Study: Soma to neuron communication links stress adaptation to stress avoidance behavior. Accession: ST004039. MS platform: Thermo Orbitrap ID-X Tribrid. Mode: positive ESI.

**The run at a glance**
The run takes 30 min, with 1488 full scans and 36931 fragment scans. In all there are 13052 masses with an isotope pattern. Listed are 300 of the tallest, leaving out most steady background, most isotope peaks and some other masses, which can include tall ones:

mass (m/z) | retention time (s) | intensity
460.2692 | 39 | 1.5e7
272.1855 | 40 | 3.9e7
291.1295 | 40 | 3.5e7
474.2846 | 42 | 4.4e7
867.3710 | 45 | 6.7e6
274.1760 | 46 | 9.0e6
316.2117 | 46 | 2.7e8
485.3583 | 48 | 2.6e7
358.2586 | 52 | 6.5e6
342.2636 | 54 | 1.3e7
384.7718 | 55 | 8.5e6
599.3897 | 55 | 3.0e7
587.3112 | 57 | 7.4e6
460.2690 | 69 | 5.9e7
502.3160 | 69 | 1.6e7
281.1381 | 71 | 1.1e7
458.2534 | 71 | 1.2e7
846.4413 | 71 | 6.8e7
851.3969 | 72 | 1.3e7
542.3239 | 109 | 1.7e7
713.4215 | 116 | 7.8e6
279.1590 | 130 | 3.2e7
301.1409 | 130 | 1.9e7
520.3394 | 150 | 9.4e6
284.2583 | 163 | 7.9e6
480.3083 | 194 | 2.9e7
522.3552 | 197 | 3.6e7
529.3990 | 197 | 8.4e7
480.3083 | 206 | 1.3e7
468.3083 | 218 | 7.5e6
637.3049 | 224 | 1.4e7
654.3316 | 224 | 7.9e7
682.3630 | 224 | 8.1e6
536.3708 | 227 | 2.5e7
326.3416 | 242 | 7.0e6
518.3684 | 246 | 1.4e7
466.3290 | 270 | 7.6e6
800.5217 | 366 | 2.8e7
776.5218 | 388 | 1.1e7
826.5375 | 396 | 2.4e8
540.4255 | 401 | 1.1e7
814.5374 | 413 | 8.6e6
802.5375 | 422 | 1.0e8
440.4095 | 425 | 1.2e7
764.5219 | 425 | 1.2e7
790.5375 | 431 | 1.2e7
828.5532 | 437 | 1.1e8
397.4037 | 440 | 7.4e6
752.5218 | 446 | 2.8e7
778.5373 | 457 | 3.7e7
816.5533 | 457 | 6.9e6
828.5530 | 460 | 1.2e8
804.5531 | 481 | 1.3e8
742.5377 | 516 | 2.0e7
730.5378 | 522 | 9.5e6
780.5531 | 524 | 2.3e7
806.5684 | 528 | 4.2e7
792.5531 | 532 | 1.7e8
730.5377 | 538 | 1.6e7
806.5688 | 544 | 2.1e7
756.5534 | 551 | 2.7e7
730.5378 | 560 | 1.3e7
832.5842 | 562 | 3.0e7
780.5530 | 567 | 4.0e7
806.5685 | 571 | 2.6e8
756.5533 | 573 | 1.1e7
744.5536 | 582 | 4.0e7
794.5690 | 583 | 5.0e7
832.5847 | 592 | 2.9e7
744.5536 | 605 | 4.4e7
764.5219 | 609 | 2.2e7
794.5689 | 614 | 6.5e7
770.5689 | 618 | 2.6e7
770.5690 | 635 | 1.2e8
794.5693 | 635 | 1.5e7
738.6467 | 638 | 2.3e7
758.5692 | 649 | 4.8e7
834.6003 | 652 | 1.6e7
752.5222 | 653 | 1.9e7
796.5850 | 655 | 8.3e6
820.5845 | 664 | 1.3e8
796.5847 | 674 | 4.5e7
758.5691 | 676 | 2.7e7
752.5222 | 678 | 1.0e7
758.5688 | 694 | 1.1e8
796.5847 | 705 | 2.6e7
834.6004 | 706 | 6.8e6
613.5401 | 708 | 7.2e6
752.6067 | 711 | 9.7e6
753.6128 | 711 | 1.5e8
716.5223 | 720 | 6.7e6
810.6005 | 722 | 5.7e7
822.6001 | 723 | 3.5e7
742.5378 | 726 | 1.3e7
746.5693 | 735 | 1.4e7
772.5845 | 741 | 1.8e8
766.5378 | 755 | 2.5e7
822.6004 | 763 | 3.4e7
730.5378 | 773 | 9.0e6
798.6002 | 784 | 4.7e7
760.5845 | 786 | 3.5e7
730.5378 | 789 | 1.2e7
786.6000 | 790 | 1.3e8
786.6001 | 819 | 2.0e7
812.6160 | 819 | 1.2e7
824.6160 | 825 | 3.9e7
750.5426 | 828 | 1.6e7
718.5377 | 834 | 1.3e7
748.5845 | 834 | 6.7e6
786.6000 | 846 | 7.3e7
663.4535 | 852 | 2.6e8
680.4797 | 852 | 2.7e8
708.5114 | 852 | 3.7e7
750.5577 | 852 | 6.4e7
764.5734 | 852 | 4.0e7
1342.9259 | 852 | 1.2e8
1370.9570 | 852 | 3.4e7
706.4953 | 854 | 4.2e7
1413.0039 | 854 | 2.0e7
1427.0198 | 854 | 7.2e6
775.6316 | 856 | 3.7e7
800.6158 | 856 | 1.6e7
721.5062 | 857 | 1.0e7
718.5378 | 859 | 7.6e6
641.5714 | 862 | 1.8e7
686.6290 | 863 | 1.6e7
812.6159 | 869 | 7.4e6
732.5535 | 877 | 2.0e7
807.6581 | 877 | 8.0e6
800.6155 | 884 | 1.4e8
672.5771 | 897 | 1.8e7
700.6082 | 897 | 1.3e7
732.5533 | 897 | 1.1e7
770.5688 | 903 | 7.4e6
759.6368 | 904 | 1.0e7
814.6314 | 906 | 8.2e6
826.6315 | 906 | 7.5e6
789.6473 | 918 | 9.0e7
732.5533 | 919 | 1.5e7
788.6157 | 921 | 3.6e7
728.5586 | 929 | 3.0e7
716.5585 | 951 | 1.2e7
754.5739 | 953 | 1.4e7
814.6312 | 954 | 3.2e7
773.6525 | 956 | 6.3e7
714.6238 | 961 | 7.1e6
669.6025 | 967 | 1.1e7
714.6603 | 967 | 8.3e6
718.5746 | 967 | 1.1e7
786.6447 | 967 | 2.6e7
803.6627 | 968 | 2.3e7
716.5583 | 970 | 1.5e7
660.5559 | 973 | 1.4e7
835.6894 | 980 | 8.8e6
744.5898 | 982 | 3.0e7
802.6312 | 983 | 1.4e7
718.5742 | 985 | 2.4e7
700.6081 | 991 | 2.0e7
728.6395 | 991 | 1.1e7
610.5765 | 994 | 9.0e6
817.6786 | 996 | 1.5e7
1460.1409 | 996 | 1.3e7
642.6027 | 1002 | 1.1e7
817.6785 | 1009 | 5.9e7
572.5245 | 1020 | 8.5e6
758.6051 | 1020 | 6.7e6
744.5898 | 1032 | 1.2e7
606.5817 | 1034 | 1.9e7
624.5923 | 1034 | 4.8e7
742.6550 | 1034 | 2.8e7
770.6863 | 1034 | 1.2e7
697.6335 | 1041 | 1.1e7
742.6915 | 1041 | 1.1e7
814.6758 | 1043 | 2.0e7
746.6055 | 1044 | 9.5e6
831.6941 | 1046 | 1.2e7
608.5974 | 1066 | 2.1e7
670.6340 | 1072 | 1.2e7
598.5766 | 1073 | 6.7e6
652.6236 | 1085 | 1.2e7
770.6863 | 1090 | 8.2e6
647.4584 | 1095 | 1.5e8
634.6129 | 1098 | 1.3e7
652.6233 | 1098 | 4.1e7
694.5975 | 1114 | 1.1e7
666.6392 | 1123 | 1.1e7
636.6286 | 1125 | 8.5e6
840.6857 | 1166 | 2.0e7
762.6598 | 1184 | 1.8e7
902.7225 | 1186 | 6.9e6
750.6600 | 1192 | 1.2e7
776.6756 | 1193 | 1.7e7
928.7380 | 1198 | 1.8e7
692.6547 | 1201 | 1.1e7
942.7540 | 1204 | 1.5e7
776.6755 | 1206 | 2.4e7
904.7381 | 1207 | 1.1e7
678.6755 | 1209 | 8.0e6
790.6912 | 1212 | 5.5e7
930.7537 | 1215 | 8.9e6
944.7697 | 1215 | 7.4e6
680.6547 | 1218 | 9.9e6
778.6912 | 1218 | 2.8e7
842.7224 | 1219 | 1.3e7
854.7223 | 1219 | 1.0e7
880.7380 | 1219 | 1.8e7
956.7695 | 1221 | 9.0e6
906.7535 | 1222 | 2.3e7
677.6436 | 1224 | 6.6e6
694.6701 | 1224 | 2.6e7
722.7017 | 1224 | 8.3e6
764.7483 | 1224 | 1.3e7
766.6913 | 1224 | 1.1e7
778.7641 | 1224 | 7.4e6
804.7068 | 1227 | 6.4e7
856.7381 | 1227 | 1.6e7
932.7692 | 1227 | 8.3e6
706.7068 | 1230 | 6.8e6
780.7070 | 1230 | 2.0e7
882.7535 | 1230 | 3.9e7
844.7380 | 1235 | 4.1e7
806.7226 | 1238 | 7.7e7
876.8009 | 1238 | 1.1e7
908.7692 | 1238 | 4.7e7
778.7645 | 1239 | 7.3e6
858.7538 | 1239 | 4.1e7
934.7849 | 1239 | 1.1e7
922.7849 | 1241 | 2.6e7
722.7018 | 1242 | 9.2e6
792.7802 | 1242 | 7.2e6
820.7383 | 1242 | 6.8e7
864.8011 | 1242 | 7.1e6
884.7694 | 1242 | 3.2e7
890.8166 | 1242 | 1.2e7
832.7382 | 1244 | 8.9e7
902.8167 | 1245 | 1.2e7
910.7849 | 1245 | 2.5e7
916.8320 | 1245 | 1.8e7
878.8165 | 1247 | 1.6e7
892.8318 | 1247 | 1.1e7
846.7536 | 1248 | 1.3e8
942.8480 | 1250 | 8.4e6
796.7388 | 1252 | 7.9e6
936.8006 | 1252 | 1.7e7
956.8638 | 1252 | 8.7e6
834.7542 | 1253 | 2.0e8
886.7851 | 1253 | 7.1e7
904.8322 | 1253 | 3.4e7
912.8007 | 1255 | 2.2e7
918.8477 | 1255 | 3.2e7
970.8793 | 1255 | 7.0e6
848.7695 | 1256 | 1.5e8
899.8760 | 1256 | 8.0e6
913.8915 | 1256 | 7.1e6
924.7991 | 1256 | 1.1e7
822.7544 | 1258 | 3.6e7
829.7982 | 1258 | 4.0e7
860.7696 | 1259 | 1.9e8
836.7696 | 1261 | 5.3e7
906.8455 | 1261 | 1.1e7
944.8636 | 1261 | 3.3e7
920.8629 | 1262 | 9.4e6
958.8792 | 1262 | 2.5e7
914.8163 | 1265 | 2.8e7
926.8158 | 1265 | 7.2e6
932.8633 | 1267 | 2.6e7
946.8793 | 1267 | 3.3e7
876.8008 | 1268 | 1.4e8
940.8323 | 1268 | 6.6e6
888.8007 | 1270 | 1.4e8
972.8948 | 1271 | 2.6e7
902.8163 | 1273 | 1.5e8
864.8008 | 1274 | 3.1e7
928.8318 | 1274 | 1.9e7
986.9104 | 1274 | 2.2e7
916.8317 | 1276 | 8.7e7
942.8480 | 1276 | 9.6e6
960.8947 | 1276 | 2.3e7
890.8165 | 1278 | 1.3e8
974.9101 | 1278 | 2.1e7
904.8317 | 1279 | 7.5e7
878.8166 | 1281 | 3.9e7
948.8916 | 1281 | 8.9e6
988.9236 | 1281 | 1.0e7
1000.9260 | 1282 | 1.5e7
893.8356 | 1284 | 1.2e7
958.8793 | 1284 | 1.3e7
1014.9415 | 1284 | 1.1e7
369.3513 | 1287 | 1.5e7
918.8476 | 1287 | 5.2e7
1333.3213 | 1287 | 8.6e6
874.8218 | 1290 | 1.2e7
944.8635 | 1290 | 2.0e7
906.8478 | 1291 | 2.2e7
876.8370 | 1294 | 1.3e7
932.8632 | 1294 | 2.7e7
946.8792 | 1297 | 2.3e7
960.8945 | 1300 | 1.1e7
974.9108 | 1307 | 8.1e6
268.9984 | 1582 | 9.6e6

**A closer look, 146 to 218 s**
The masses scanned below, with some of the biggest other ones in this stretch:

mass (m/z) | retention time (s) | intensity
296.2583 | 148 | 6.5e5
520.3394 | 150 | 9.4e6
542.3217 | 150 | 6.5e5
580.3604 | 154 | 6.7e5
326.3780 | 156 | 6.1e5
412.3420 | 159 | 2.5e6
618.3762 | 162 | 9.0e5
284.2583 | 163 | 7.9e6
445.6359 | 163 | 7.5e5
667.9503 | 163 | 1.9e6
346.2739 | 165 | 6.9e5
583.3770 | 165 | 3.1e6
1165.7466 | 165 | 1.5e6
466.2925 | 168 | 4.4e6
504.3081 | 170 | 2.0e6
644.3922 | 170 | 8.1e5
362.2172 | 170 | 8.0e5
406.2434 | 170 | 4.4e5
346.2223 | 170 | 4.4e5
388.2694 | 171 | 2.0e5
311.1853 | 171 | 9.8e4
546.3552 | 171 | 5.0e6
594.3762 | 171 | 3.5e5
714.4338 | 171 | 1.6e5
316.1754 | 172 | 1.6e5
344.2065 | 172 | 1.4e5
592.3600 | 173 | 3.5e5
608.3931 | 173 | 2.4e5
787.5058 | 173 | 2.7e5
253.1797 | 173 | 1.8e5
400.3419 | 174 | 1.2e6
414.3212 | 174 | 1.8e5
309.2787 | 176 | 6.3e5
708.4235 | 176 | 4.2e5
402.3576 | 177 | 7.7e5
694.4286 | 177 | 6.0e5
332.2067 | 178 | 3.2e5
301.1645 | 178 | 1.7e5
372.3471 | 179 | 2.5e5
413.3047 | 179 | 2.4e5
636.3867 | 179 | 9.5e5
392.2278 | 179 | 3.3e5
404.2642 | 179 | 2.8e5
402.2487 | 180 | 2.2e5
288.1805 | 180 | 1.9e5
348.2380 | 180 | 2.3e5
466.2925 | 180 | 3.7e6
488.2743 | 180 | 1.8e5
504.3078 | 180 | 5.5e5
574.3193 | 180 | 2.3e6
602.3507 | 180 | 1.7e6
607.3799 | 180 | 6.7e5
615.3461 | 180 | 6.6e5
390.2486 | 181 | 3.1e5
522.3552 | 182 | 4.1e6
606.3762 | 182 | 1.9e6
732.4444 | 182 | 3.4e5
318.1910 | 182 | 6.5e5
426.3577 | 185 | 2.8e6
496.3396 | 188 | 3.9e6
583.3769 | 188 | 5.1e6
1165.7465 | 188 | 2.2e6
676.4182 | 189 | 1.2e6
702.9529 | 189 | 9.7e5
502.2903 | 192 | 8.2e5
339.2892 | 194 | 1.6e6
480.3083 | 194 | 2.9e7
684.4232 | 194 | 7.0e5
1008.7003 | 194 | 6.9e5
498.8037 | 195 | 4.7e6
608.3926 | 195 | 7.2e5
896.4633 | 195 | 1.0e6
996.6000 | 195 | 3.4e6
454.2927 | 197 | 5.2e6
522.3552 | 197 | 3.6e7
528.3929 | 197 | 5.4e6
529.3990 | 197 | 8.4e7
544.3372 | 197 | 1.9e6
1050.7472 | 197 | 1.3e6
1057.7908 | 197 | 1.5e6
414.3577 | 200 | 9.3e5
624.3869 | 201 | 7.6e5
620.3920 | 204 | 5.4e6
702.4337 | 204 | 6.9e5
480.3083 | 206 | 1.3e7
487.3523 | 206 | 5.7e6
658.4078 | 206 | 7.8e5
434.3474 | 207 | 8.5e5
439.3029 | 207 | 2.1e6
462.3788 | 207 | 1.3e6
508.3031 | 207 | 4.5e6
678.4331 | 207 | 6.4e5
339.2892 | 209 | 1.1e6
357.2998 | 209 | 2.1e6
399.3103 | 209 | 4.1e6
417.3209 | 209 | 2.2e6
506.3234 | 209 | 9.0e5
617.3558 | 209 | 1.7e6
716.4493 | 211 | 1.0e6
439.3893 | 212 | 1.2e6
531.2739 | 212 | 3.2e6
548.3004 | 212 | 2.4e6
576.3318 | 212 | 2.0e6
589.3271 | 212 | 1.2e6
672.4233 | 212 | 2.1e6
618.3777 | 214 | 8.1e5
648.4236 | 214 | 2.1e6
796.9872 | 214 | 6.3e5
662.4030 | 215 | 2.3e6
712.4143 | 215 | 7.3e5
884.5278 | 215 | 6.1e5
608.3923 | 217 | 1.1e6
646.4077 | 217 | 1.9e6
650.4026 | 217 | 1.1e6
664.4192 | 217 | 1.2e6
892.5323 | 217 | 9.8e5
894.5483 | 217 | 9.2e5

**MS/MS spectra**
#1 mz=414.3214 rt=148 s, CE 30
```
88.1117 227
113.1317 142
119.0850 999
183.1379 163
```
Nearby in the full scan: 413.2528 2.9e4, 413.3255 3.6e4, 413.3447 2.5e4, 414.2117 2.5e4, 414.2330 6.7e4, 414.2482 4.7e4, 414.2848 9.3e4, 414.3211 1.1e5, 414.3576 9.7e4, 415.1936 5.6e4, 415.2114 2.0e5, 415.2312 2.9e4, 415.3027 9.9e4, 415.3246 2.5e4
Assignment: Best ion formula, uncertain: C23H44NO5+. This scan alone may not settle the call. The spectrum may be mixed.
Peak assignments: 183.1379 = C11H19O2+; 119.0850 = C9H11+; 113.1317 = C8H17+; 88.1117 = C5H14N+

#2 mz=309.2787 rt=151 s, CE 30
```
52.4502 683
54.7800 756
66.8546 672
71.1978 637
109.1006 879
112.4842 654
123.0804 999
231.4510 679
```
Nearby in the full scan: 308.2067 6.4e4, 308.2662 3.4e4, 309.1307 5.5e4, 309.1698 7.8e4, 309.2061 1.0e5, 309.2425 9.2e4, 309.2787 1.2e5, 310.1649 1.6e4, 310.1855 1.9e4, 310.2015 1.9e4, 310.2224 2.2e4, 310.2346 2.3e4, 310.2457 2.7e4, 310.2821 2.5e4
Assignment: The ion is C20H37O2+. Much of the strong signal is not assigned to this ion. The spectrum may be mixed.

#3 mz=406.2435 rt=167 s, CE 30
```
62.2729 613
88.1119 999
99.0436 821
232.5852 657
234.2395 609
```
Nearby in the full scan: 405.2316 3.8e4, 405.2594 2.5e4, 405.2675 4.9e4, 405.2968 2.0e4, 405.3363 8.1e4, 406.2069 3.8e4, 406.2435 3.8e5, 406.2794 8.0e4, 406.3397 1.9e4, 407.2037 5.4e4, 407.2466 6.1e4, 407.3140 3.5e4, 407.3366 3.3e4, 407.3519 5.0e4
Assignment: Best ion formula, uncertain: C19H36NO8+. This scan alone may not settle the call.

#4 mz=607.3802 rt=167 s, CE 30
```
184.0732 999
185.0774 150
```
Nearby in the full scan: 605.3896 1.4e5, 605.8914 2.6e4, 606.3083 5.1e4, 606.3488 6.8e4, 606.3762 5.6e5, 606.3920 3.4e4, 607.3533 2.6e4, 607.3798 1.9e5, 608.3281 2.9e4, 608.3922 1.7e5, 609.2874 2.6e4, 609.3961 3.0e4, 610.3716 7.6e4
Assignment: Best ion formula, uncertain: C30H57NO9P+. What was isolated is the M+1 isotope of that ion.

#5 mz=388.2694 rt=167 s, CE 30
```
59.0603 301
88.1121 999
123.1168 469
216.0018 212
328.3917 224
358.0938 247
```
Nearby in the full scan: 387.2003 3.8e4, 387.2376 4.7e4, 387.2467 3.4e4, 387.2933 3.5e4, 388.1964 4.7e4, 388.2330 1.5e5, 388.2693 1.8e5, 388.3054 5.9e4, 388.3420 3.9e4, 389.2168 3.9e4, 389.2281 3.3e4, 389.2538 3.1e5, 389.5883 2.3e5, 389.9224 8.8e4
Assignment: Best ion formula, uncertain: C20H38NO6+. This scan alone may not settle the call. The spectrum may be mixed.
Peak assignments: 123.1168 = C9H15+; 88.1121 = C5H14N+

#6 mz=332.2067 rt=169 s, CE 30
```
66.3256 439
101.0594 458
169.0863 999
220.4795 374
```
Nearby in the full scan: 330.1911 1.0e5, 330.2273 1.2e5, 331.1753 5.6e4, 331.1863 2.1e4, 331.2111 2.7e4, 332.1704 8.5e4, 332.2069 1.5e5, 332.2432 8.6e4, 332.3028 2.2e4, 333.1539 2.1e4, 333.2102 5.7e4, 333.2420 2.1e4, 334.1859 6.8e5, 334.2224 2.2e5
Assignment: Best ion formula, uncertain: C16H30NO6+. This scan alone may not settle the call. The spectrum may be mixed.
Peak assignments: 169.0863 = C9H13O3+; 101.0594 = C5H9O2+

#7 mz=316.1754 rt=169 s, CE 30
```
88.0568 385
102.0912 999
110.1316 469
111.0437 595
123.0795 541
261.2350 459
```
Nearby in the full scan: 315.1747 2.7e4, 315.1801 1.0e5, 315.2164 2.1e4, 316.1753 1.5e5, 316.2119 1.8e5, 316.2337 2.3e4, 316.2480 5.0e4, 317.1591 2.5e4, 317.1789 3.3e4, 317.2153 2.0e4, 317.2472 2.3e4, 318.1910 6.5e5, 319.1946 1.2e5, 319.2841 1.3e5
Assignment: Best ion formula, uncertain: C15H26NO6+. This scan alone may not settle the call. The spectrum may be mixed.
Peak assignments: 123.0795 = C8H11O+; 111.0437 = C6H7O2+; 102.0912 = C5H12NO+

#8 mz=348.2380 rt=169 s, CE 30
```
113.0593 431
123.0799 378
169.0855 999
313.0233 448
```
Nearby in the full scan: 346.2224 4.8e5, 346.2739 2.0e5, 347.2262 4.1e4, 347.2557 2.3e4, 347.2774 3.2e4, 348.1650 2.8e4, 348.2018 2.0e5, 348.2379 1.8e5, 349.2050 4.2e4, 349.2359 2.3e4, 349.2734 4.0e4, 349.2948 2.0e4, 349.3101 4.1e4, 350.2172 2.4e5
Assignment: The ion is C17H34NO6+.
Peak assignments: 169.0855 = C9H13O3+; 123.0799 = C8H11O+; 113.0593 = C6H9O2+

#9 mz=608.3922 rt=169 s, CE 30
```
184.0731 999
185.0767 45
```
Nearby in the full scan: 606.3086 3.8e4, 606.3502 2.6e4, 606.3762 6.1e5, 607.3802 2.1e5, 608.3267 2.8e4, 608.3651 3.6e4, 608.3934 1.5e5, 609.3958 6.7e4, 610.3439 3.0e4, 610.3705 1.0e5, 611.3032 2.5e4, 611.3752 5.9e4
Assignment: Best ion formula, uncertain: C30H59NO9P+. Likely class: Glycerophospholipids.
Peak assignments: 184.0731 = C5H15NO4P+

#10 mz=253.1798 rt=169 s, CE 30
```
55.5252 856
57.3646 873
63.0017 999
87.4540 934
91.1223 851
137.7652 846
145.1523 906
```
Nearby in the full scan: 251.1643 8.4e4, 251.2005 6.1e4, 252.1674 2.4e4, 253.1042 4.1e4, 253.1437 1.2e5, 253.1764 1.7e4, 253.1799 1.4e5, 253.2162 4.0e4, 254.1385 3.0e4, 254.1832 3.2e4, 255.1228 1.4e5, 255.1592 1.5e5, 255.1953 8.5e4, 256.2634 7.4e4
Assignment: Best ion formula, uncertain: C15H25O3+. This scan alone may not settle the call. Much of the strong signal is not assigned to this ion. The spectrum may be mixed.

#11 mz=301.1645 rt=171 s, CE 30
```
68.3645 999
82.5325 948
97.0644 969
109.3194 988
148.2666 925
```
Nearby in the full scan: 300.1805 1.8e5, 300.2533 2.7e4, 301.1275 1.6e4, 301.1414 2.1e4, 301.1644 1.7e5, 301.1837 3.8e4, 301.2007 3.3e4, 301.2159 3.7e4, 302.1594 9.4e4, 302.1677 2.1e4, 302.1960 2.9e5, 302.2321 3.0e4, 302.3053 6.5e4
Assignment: Best ion formula, uncertain: C15H25O6+. This ion alone may not settle the call. Much of the strong signal is not assigned to this ion.

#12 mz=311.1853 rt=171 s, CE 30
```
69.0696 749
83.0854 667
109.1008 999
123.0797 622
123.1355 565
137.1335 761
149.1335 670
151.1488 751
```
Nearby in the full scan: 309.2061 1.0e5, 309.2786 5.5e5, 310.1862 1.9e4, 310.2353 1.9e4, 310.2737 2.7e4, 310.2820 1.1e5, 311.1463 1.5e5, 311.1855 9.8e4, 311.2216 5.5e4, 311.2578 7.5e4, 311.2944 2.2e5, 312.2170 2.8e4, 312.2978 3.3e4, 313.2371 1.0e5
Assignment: Best ion formula, uncertain: C17H27O5+. This scan alone may not settle the call. The spectrum may be mixed.
Peak assignments: 151.1488 = C11H19+; 123.0797 = C8H11O+; 109.1008 = C8H13+; 83.0854 = C6H11+; 69.0696 = C5H9+

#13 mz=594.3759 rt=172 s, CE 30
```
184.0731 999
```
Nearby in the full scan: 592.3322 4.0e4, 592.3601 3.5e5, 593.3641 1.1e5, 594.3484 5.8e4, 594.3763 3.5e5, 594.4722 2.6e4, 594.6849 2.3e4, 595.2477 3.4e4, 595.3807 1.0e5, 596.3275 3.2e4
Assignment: Tentatively the lipid PC 21:1;O (C29H56NO9P, [M+H]+).
Peak assignments: 184.0731 = C5H15NO4P+

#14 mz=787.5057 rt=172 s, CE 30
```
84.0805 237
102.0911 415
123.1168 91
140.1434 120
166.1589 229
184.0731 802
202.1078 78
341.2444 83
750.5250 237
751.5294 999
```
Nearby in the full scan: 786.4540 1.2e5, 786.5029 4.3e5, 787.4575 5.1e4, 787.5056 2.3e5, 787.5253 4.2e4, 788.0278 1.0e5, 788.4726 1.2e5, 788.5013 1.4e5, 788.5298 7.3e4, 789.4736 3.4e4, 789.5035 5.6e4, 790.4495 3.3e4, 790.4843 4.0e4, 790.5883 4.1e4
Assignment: Precursor loses HCl to 751.5294. Fragments with one fitting formula: 166.1589 C11H20N+, 140.1434 C9H18N+, 123.1168 C9H15+, 102.0911 C5H12NO+, 84.0805 C5H10N+. Possible markers: 84.0805 (lysine or pipecolate immonium).

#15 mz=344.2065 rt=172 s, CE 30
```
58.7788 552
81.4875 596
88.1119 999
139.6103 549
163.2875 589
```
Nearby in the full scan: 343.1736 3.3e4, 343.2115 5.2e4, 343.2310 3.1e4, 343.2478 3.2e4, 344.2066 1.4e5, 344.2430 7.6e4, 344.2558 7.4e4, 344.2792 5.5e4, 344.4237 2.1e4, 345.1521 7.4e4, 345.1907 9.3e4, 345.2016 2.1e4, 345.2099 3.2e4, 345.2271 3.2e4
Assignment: Best ion formula, uncertain: C17H30NO6+. This ion alone may not settle the call. Much of the strong signal is not assigned to this ion. The spectrum may be mixed.

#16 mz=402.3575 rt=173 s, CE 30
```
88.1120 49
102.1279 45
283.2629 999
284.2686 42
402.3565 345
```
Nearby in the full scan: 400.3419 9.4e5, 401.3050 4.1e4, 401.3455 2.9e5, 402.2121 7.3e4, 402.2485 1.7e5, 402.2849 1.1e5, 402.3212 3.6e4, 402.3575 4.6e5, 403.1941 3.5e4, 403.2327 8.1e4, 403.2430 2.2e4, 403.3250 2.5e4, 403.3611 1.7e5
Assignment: The ion is C23H48NO4+.
Peak assignments: 402.3565 = C23H48NO4+ precursor; 283.2629 = C18H35O2+; 102.1279 = C6H16N+; 88.1120 = C5H14N+

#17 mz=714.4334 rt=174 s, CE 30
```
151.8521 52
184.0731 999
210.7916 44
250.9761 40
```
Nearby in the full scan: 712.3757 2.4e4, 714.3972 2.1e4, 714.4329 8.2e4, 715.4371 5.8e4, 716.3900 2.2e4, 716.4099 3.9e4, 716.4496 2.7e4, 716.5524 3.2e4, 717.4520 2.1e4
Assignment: Formula candidates: C37H65NO10P+, score 0.31.

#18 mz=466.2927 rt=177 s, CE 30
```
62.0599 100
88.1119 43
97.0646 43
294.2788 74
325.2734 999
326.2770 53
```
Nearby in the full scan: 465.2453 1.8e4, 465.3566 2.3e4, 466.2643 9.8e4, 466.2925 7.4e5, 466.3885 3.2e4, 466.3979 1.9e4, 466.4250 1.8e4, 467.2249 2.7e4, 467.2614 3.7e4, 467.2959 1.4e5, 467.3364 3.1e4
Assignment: [M+H]+ of LPE 17:1, C22H44NO7P (rule-based lipid annotation).
Peak assignments: 325.2734 = C20H37O3+; 294.2788 = C19H36NO+; 97.0646 = C6H9O+; 88.1119 = C5H14N+; 62.0599 = C2H8NO+

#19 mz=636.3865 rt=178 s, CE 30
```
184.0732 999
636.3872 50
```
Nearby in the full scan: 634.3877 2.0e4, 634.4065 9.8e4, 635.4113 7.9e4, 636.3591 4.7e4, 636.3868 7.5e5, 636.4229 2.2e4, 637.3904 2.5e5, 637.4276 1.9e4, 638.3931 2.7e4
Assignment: The ion is C31H59NO10P+. Likely class: Glycerophospholipids.
Peak assignments: 636.3872 = C31H59NO10P+ precursor; 184.0732 = C5H15NO4P+

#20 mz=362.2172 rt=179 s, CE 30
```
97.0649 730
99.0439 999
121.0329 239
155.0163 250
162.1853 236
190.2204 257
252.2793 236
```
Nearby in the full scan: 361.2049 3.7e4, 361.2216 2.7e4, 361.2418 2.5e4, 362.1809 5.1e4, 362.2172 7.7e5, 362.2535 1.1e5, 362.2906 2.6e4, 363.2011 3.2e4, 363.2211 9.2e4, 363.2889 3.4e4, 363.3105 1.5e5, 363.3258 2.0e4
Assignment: Best ion formula, uncertain: C17H32NO7+.
Peak assignments: 99.0439 = C5H7O2+; 97.0649 = C6H9O+
Possible structures for C17H28O7 [M+NH4]+ (probability): [6-oxo-6-(2-prop-2-enoyloxyethoxy)hexyl] 6-hydroxyhexanoate, C=CC(=O)OCCOC(=O)CCCCCOC(=O)CCCCCO (0.43); none of these (0.57)

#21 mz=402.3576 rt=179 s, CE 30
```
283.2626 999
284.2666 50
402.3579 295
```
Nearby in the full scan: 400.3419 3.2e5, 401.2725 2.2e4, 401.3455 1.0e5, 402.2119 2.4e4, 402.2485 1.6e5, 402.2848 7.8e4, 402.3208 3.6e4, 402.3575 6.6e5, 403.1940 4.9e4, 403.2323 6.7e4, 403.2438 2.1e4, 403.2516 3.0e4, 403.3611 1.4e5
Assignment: Best ion formula, uncertain: C23H48NO4+. This scan alone may not settle the call.
Peak assignments: 402.3579 = C23H48NO4+ precursor; 283.2626 = C18H35O2+

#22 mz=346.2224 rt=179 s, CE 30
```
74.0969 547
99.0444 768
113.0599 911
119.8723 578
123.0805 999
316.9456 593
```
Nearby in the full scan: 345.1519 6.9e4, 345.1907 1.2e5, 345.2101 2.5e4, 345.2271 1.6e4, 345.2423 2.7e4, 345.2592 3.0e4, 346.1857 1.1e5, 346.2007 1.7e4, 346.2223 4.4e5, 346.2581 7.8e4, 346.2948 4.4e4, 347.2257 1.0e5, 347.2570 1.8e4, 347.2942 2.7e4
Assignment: Best ion formula, uncertain: C17H32NO6+.
Peak assignments: 123.0805 = C8H11O+; 113.0599 = C6H9O2+; 99.0444 = C5H7O2+; 74.0969 = C4H12N+

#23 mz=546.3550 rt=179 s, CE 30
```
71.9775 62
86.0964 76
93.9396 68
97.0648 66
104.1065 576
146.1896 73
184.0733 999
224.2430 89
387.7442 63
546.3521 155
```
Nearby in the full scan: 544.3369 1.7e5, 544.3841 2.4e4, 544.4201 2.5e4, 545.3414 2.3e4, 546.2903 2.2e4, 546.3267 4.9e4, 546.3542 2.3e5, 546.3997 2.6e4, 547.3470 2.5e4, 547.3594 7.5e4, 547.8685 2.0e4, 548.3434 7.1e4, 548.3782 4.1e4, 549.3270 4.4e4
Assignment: Best ion formula, uncertain: C26H54NNaO7P+. Likely class: Glycerophospholipids.
Peak assignments: 546.3521 = C26H54NNaO7P+ precursor; 104.1065 = C5H14NO+; 97.0648 = C6H9O+; 86.0964 = C5H12N+

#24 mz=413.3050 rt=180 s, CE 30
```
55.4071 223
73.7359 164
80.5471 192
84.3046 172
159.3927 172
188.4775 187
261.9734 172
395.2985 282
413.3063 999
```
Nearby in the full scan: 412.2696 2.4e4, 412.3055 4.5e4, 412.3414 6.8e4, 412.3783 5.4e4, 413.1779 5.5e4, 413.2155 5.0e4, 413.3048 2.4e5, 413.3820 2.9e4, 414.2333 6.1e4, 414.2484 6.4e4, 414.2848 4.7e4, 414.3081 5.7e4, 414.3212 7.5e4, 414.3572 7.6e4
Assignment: Best ion formula, uncertain: C27H41O3+. This ion alone may not settle the call. Much of the strong signal is not assigned to this ion.

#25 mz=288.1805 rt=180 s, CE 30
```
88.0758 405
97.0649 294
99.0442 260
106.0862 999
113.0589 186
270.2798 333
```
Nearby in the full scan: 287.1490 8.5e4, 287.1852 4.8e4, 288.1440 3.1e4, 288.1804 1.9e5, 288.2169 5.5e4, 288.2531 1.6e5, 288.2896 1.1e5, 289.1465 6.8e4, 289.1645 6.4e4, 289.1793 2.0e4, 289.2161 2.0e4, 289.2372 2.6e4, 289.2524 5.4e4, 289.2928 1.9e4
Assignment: Best ion formula, uncertain: C14H26NO5+. This scan alone may not settle the call. The spectrum may be mixed.
Peak assignments: 113.0589 = C6H9O2+; 106.0862 = C4H12NO2+; 99.0442 = C5H7O2+; 97.0649 = C6H9O+; 88.0758 = C4H10NO+

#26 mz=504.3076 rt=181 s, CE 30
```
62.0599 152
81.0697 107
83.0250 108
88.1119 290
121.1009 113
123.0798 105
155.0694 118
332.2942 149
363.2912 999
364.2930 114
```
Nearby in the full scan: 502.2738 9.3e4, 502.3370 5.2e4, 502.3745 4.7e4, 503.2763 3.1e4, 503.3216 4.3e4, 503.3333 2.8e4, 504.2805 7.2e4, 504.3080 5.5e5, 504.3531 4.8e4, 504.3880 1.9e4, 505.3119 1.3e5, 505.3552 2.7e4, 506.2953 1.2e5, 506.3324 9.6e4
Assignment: Best ion formula, uncertain: C25H47NO7P+.
Peak assignments: 332.2942 = C22H38NO+; 155.0694 = C8H11O3+; 123.0798 = C8H11O+; 121.1009 = C9H13+; 88.1119 = C5H14N+; 81.0697 = C6H9+; 62.0599 = C2H8NO+

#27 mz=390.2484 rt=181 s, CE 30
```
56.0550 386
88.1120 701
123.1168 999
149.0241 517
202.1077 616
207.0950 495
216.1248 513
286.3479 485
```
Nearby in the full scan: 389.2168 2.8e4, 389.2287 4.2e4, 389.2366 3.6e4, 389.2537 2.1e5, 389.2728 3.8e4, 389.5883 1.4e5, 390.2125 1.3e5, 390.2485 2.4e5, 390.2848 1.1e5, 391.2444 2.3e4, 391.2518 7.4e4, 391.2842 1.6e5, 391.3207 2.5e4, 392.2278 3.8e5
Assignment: Best ion formula, uncertain: C19H36NO7+. This scan alone may not settle the call. The spectrum may be mixed.

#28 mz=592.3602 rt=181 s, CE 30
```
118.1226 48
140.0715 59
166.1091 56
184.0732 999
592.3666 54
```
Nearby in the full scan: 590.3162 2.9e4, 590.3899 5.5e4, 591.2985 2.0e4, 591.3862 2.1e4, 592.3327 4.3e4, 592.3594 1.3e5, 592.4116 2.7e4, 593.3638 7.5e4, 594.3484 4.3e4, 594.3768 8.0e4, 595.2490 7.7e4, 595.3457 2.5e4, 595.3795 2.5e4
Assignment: Probably PS 23:0, C29H56NO10P, as [M+H-H2O]+.
Peak assignments: 592.3666 = C29H55NO9P+ precursor; 184.0732 = C5H15NO4P+; 118.1226 = C6H16NO+

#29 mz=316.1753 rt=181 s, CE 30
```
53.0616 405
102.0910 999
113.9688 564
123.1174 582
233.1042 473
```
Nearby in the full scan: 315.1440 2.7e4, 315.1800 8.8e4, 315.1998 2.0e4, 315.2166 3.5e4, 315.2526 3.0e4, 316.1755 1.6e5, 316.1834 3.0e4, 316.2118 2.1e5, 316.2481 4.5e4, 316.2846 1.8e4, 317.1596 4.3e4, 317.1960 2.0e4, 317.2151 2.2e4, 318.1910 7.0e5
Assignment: Best ion formula, uncertain: C15H26NO6+. This scan alone may not settle the call. The spectrum may be mixed.
Peak assignments: 233.1042 = C13H15NO3+•; 123.1174 = C9H15+; 102.0910 = C5H12NO+

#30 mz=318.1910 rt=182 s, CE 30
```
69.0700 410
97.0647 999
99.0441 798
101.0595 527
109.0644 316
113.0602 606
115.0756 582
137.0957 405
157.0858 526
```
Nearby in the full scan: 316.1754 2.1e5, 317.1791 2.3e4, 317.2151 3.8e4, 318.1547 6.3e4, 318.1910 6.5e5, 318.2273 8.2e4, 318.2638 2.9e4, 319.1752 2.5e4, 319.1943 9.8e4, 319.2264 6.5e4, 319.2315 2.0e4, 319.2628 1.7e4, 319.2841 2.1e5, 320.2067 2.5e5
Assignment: Likely formula C15H24O6 ([M+NH4]+, ion C15H28NO6+).
Peak assignments: 157.0858 = C8H13O3+; 137.0957 = C9H13O+; 115.0756 = C6H11O2+; 113.0602 = C6H9O2+; 109.0644 = C7H9O+; 101.0595 = C5H9O2+; 99.0441 = C5H7O2+; 97.0647 = C6H9O+; 69.0700 = C5H9+

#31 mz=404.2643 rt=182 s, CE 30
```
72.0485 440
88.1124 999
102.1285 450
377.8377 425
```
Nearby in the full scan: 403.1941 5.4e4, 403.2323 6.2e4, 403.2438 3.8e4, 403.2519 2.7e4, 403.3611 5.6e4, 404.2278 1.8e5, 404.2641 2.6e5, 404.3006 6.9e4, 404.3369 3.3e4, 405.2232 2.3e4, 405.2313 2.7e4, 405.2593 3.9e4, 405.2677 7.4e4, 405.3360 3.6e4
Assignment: Best ion formula, uncertain: C20H38NO7+. This scan alone may not settle the call. The spectrum may be mixed.
Peak assignments: 102.1285 = C6H16N+; 88.1124 = C5H14N+

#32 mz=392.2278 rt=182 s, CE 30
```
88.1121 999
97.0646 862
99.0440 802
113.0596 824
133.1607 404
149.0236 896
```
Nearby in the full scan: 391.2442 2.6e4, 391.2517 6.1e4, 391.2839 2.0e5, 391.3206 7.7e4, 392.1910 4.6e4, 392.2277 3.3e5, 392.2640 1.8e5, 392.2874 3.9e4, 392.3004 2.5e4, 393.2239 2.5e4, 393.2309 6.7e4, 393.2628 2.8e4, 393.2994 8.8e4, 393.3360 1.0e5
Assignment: Best ion formula, uncertain: C18H34NO8+.
Peak assignments: 149.0236 = C8H5O3+; 113.0596 = C6H9O2+; 99.0440 = C5H7O2+; 97.0646 = C6H9O+; 88.1121 = C5H14N+

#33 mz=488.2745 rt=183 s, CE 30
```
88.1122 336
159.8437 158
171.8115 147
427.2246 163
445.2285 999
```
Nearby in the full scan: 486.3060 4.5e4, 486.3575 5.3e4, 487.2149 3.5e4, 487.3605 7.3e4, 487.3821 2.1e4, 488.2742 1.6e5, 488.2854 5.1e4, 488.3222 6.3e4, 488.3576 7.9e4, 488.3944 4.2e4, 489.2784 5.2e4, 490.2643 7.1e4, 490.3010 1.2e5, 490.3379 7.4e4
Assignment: Comes out with scan 18, and the two masses fit one molecule, C22H44NO7P, as [M+H]+ there and [M+Na]+ here. That would make the ion C22H44NNaO7P+.

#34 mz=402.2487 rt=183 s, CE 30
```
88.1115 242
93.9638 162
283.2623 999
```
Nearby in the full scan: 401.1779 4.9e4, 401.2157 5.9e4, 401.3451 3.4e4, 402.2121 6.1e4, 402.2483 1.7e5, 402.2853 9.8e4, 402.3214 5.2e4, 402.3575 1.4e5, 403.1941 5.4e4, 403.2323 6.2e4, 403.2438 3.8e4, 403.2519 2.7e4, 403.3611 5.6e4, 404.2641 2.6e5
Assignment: Best ion formula, uncertain: C20H36NO7+. This ion alone may not settle the call. The spectrum may be mixed.
Peak assignments: 283.2623 = C18H35O2+; 88.1115 = C5H14N+

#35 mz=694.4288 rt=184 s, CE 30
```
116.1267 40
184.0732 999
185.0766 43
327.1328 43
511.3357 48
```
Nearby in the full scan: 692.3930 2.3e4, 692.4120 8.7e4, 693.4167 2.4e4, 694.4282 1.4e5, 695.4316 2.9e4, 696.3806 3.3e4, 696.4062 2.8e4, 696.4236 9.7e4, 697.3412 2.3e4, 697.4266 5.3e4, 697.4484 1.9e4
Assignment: Best ion formula, uncertain: C34H65NO11P+. This ion alone may not settle the call.
Peak assignments: 184.0732 = C5H15NO4P+

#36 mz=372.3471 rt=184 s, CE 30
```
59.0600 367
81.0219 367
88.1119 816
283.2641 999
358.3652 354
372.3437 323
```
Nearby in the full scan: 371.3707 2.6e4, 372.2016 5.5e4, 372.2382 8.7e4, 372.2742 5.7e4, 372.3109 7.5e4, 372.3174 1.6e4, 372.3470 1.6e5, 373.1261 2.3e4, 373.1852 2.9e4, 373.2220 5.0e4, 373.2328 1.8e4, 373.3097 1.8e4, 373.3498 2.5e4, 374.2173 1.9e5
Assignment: The ion is C22H46NO3+. This scan alone may not settle the call. The spectrum may be mixed.

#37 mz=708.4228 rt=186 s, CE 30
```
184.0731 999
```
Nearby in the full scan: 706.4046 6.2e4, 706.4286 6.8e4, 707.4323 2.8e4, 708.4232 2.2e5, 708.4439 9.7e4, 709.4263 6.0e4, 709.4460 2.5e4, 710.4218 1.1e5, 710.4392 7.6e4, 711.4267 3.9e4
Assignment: Tentatively the lipid PS O-32:7 (C38H62NO9P, [M+H]+).
Peak assignments: 184.0731 = C5H15NO4P+

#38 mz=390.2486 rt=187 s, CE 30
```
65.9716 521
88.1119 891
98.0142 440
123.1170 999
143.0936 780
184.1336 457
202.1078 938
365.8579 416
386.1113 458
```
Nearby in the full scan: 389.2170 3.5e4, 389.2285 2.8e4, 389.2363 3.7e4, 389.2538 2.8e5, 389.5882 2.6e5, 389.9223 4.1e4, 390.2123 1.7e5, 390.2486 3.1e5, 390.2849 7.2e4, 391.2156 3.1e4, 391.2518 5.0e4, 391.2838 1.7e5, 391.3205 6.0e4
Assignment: Best ion formula, uncertain: C19H36NO7+. This scan alone may not settle the call. The spectrum may be mixed.
Peak assignments: 202.1078 = C9H16NO4+; 184.1336 = C10H18NO2+; 123.1170 = C9H15+; 88.1119 = C5H14N+

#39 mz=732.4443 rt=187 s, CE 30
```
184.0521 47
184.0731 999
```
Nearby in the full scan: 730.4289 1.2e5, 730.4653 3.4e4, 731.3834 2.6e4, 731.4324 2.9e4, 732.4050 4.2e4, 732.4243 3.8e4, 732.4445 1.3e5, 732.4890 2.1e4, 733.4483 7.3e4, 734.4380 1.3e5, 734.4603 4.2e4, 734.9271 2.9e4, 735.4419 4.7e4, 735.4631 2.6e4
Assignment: Best ion formula, uncertain: C37H67NO11P+.
Peak assignments: 184.0731 = C5H15NO4P+

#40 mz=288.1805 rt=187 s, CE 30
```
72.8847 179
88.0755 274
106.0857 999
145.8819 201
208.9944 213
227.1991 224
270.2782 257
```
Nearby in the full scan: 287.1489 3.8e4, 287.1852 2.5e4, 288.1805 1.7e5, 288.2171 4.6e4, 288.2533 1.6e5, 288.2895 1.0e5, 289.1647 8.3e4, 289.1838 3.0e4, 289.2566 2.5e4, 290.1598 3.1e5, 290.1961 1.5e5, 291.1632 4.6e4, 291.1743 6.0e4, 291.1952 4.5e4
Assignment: The ion is C14H26NO5+. This scan alone may not settle the call. The spectrum may be mixed.
Peak assignments: 106.0857 = C4H12NO2+; 88.0755 = C4H10NO+

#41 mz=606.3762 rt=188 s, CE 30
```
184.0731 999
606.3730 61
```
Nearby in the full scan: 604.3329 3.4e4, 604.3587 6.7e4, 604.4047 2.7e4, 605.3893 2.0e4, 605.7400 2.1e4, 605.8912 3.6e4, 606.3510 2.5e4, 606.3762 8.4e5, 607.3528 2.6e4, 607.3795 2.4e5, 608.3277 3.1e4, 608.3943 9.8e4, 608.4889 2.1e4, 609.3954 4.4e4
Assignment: Tentatively the lipid PC 22:2;O (C30H56NO9P, [M+H]+).
Peak assignments: 606.3730 = C30H57NO9P+ precursor; 184.0731 = C5H15NO4P+

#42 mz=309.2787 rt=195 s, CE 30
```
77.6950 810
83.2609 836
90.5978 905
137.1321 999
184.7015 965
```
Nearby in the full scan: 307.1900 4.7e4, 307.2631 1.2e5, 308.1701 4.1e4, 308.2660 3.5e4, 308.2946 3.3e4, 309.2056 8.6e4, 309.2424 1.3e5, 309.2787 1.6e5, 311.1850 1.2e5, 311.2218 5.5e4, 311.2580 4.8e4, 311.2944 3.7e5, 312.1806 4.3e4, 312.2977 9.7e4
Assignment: The ion is C20H37O2+. This scan alone may not settle the call. Much of the strong signal is not assigned to this ion. The spectrum may be mixed.

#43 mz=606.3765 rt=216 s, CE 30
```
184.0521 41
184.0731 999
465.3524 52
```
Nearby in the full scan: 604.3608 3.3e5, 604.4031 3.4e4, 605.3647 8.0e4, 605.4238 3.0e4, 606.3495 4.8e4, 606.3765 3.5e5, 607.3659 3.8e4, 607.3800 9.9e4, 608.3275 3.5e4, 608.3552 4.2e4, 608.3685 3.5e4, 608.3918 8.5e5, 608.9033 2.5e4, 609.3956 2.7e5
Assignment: Best ion formula, uncertain: C30H57NO9P+. Likely class: Glycerophospholipids.
Peak assignments: 184.0731 = C5H15NO4P+

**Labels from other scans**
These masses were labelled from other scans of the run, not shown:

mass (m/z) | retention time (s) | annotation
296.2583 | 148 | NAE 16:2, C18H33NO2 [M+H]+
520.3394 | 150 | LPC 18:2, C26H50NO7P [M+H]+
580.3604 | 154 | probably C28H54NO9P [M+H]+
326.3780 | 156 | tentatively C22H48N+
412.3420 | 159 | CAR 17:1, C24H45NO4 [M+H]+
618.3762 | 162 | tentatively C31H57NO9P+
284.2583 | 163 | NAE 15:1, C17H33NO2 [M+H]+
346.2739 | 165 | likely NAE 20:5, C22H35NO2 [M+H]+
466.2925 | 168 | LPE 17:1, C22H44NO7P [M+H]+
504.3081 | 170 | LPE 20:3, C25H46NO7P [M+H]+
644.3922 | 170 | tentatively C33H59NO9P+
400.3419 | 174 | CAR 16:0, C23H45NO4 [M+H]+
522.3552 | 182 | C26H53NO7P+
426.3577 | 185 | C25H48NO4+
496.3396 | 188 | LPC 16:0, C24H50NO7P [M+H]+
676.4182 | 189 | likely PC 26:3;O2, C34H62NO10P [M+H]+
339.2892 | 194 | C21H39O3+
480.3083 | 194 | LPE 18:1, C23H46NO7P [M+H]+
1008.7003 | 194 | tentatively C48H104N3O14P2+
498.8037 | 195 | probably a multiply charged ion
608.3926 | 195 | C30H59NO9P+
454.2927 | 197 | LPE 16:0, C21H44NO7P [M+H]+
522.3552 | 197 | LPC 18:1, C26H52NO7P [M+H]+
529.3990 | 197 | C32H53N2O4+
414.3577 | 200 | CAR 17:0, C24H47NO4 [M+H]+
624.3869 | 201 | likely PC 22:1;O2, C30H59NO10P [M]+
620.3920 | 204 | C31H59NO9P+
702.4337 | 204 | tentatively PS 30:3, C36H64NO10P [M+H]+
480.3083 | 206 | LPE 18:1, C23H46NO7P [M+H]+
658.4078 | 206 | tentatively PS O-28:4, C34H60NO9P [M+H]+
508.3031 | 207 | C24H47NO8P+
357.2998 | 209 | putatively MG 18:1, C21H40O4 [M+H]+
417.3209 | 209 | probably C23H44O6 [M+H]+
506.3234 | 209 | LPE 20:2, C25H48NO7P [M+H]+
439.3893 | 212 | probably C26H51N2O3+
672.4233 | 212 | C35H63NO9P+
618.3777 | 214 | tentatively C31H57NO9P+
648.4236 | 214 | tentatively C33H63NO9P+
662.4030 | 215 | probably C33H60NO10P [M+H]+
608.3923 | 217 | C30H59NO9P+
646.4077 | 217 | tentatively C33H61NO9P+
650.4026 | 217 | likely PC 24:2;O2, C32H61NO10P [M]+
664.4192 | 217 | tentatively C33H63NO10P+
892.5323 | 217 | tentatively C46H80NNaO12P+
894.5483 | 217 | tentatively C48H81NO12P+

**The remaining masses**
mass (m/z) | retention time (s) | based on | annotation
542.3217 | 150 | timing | probably [M+Na]+ of the molecule that gives 520.3394 (LPC 18:2)
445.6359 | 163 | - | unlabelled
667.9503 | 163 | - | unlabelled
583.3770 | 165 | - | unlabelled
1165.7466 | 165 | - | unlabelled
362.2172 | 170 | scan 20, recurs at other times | tentatively C17H32NO7+ (perhaps background, or a peak's tail)
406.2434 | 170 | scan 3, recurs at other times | tentatively C19H36NO8+ (perhaps background, or a peak's tail)
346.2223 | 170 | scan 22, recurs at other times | tentatively C17H32NO6+ (perhaps background, or a peak's tail)
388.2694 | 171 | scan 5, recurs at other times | tentatively C20H38NO6+ (the spectrum may be mixed) (perhaps background, or a peak's tail)
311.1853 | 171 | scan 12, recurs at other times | tentatively C17H27O5+ (the spectrum may be mixed) (perhaps background, or a peak's tail)
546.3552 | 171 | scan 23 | tentatively C26H54NNaO7P+
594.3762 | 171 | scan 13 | tentatively PC 21:1;O, C29H56NO9P [M+H]+
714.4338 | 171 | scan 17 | unlabelled
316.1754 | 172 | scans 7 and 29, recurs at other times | tentatively C15H26NO6+ (the spectrum may be mixed) (perhaps background, or a peak's tail)
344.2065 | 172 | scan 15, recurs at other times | tentatively C17H30NO6+ (the spectrum may be mixed) (perhaps background, or a peak's tail)
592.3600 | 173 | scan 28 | likely PS 23:0, C29H56NO10P [M+H-H2O]+
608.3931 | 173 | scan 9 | tentatively C30H59NO9P+
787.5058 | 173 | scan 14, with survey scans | probably an isotope peak of 786.5031
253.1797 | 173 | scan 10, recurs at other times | tentatively C15H25O3+ (the spectrum may be mixed) (perhaps background, or a peak's tail)
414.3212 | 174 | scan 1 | tentatively C23H44NO5+ (the spectrum may be mixed)
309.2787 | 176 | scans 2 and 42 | probably C20H37O2+ (the spectrum may be mixed)
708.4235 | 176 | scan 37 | tentatively PS O-32:7, C38H62NO9P [M+H]+
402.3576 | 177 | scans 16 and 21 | C23H48NO4+
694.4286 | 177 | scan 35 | tentatively C34H65NO11P+
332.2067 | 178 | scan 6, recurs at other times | tentatively C16H30NO6+ (the spectrum may be mixed) (perhaps background, or a peak's tail)
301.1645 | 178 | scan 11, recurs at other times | tentatively C15H25O6+ (the spectrum may be mixed) (perhaps background, or a peak's tail)
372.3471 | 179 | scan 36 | probably C22H46NO3+ (the spectrum may be mixed)
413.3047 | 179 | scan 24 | tentatively C27H41O3+ (the spectrum may be mixed)
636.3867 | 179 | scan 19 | C31H59NO10P+
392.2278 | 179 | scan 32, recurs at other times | tentatively C18H34NO8+ (perhaps background, or a peak's tail)
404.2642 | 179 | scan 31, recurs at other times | tentatively C20H38NO7+ (the spectrum may be mixed) (perhaps background, or a peak's tail)
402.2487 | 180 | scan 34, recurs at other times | tentatively C20H36NO7+ (the spectrum may be mixed) (perhaps background, or a peak's tail)
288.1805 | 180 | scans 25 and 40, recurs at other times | tentatively C14H26NO5+ (the spectrum may be mixed) (perhaps background, or a peak's tail)
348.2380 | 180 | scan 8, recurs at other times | C17H34NO6+ (perhaps background, or a peak's tail)
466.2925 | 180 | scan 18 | LPE 17:1, C22H44NO7P [M+H]+
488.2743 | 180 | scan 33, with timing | probably [M+Na]+ of the molecule that gives 466.2925 (LPE 17:1)
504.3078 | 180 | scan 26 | tentatively C25H47NO7P+
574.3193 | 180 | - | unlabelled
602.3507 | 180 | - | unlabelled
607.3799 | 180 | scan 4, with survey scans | probably an isotope peak of 606.3762
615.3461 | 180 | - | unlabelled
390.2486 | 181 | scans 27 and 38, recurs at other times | tentatively C19H36NO7+ (the spectrum may be mixed) (perhaps background, or a peak's tail)
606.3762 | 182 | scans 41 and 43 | tentatively PC 22:2;O, C30H56NO9P [M+H]+
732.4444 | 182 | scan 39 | tentatively C37H67NO11P+
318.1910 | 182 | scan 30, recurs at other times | probably C15H24O6 [M+NH4]+ (perhaps background, or a peak's tail)
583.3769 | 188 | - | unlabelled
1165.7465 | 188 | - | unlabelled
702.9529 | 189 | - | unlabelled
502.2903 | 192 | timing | probably [M+Na]+ of the molecule that gives 480.3083 (LPE 18:1)
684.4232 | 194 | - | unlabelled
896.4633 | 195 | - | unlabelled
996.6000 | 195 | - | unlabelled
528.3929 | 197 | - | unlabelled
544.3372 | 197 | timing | probably [M+Na]+ of the molecule that gives 522.3552 (LPC 18:1)
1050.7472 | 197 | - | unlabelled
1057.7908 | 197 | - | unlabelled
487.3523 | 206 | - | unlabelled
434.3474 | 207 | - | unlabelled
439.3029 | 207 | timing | probably [M+Na]+ of the molecule that gives 417.3209 (C23H44O6)
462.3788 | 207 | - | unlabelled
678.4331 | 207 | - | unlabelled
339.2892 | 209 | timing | probably [M+H-H2O]+ of the molecule that gives 357.2998 (putatively MG 18:1)
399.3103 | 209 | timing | probably [M+H-H2O]+ of the molecule that gives 417.3209 (C23H44O6)
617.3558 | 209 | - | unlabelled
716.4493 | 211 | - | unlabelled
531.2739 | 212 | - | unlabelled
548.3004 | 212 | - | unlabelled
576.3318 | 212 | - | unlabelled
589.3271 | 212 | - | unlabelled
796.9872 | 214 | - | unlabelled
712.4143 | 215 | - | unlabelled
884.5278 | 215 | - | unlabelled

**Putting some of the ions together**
- At 150 s, 2 masses probably come from one molecule, LPC 18:2 (C26H50NO7P): 520.3394 [M+H]+ and 542.3217 [M+Na]+.
- At 180 s, 2 masses probably come from one molecule, LPE 17:1 (C22H44NO7P): 466.2925 [M+H]+ and 488.2743 [M+Na]+.
- At 194 s, 2 masses probably come from one molecule, LPE 18:1 (C23H46NO7P): 480.3083 [M+H]+ and 502.2903 [M+Na]+.
- At 197 s, 2 masses probably come from one molecule, LPC 18:1 (C26H52NO7P): 522.3552 [M+H]+ and 544.3372 [M+Na]+.
- At 209 s, 2 masses probably come from one molecule, putatively MG 18:1 (C21H40O4): 357.2998 [M+H]+ and 339.2892 [M+H-H2O]+.
- At 209 s, 3 masses probably come from one molecule, C23H44O6: 417.3209 [M+H]+, 439.3029 [M+Na]+ and 399.3103 [M+H-H2O]+.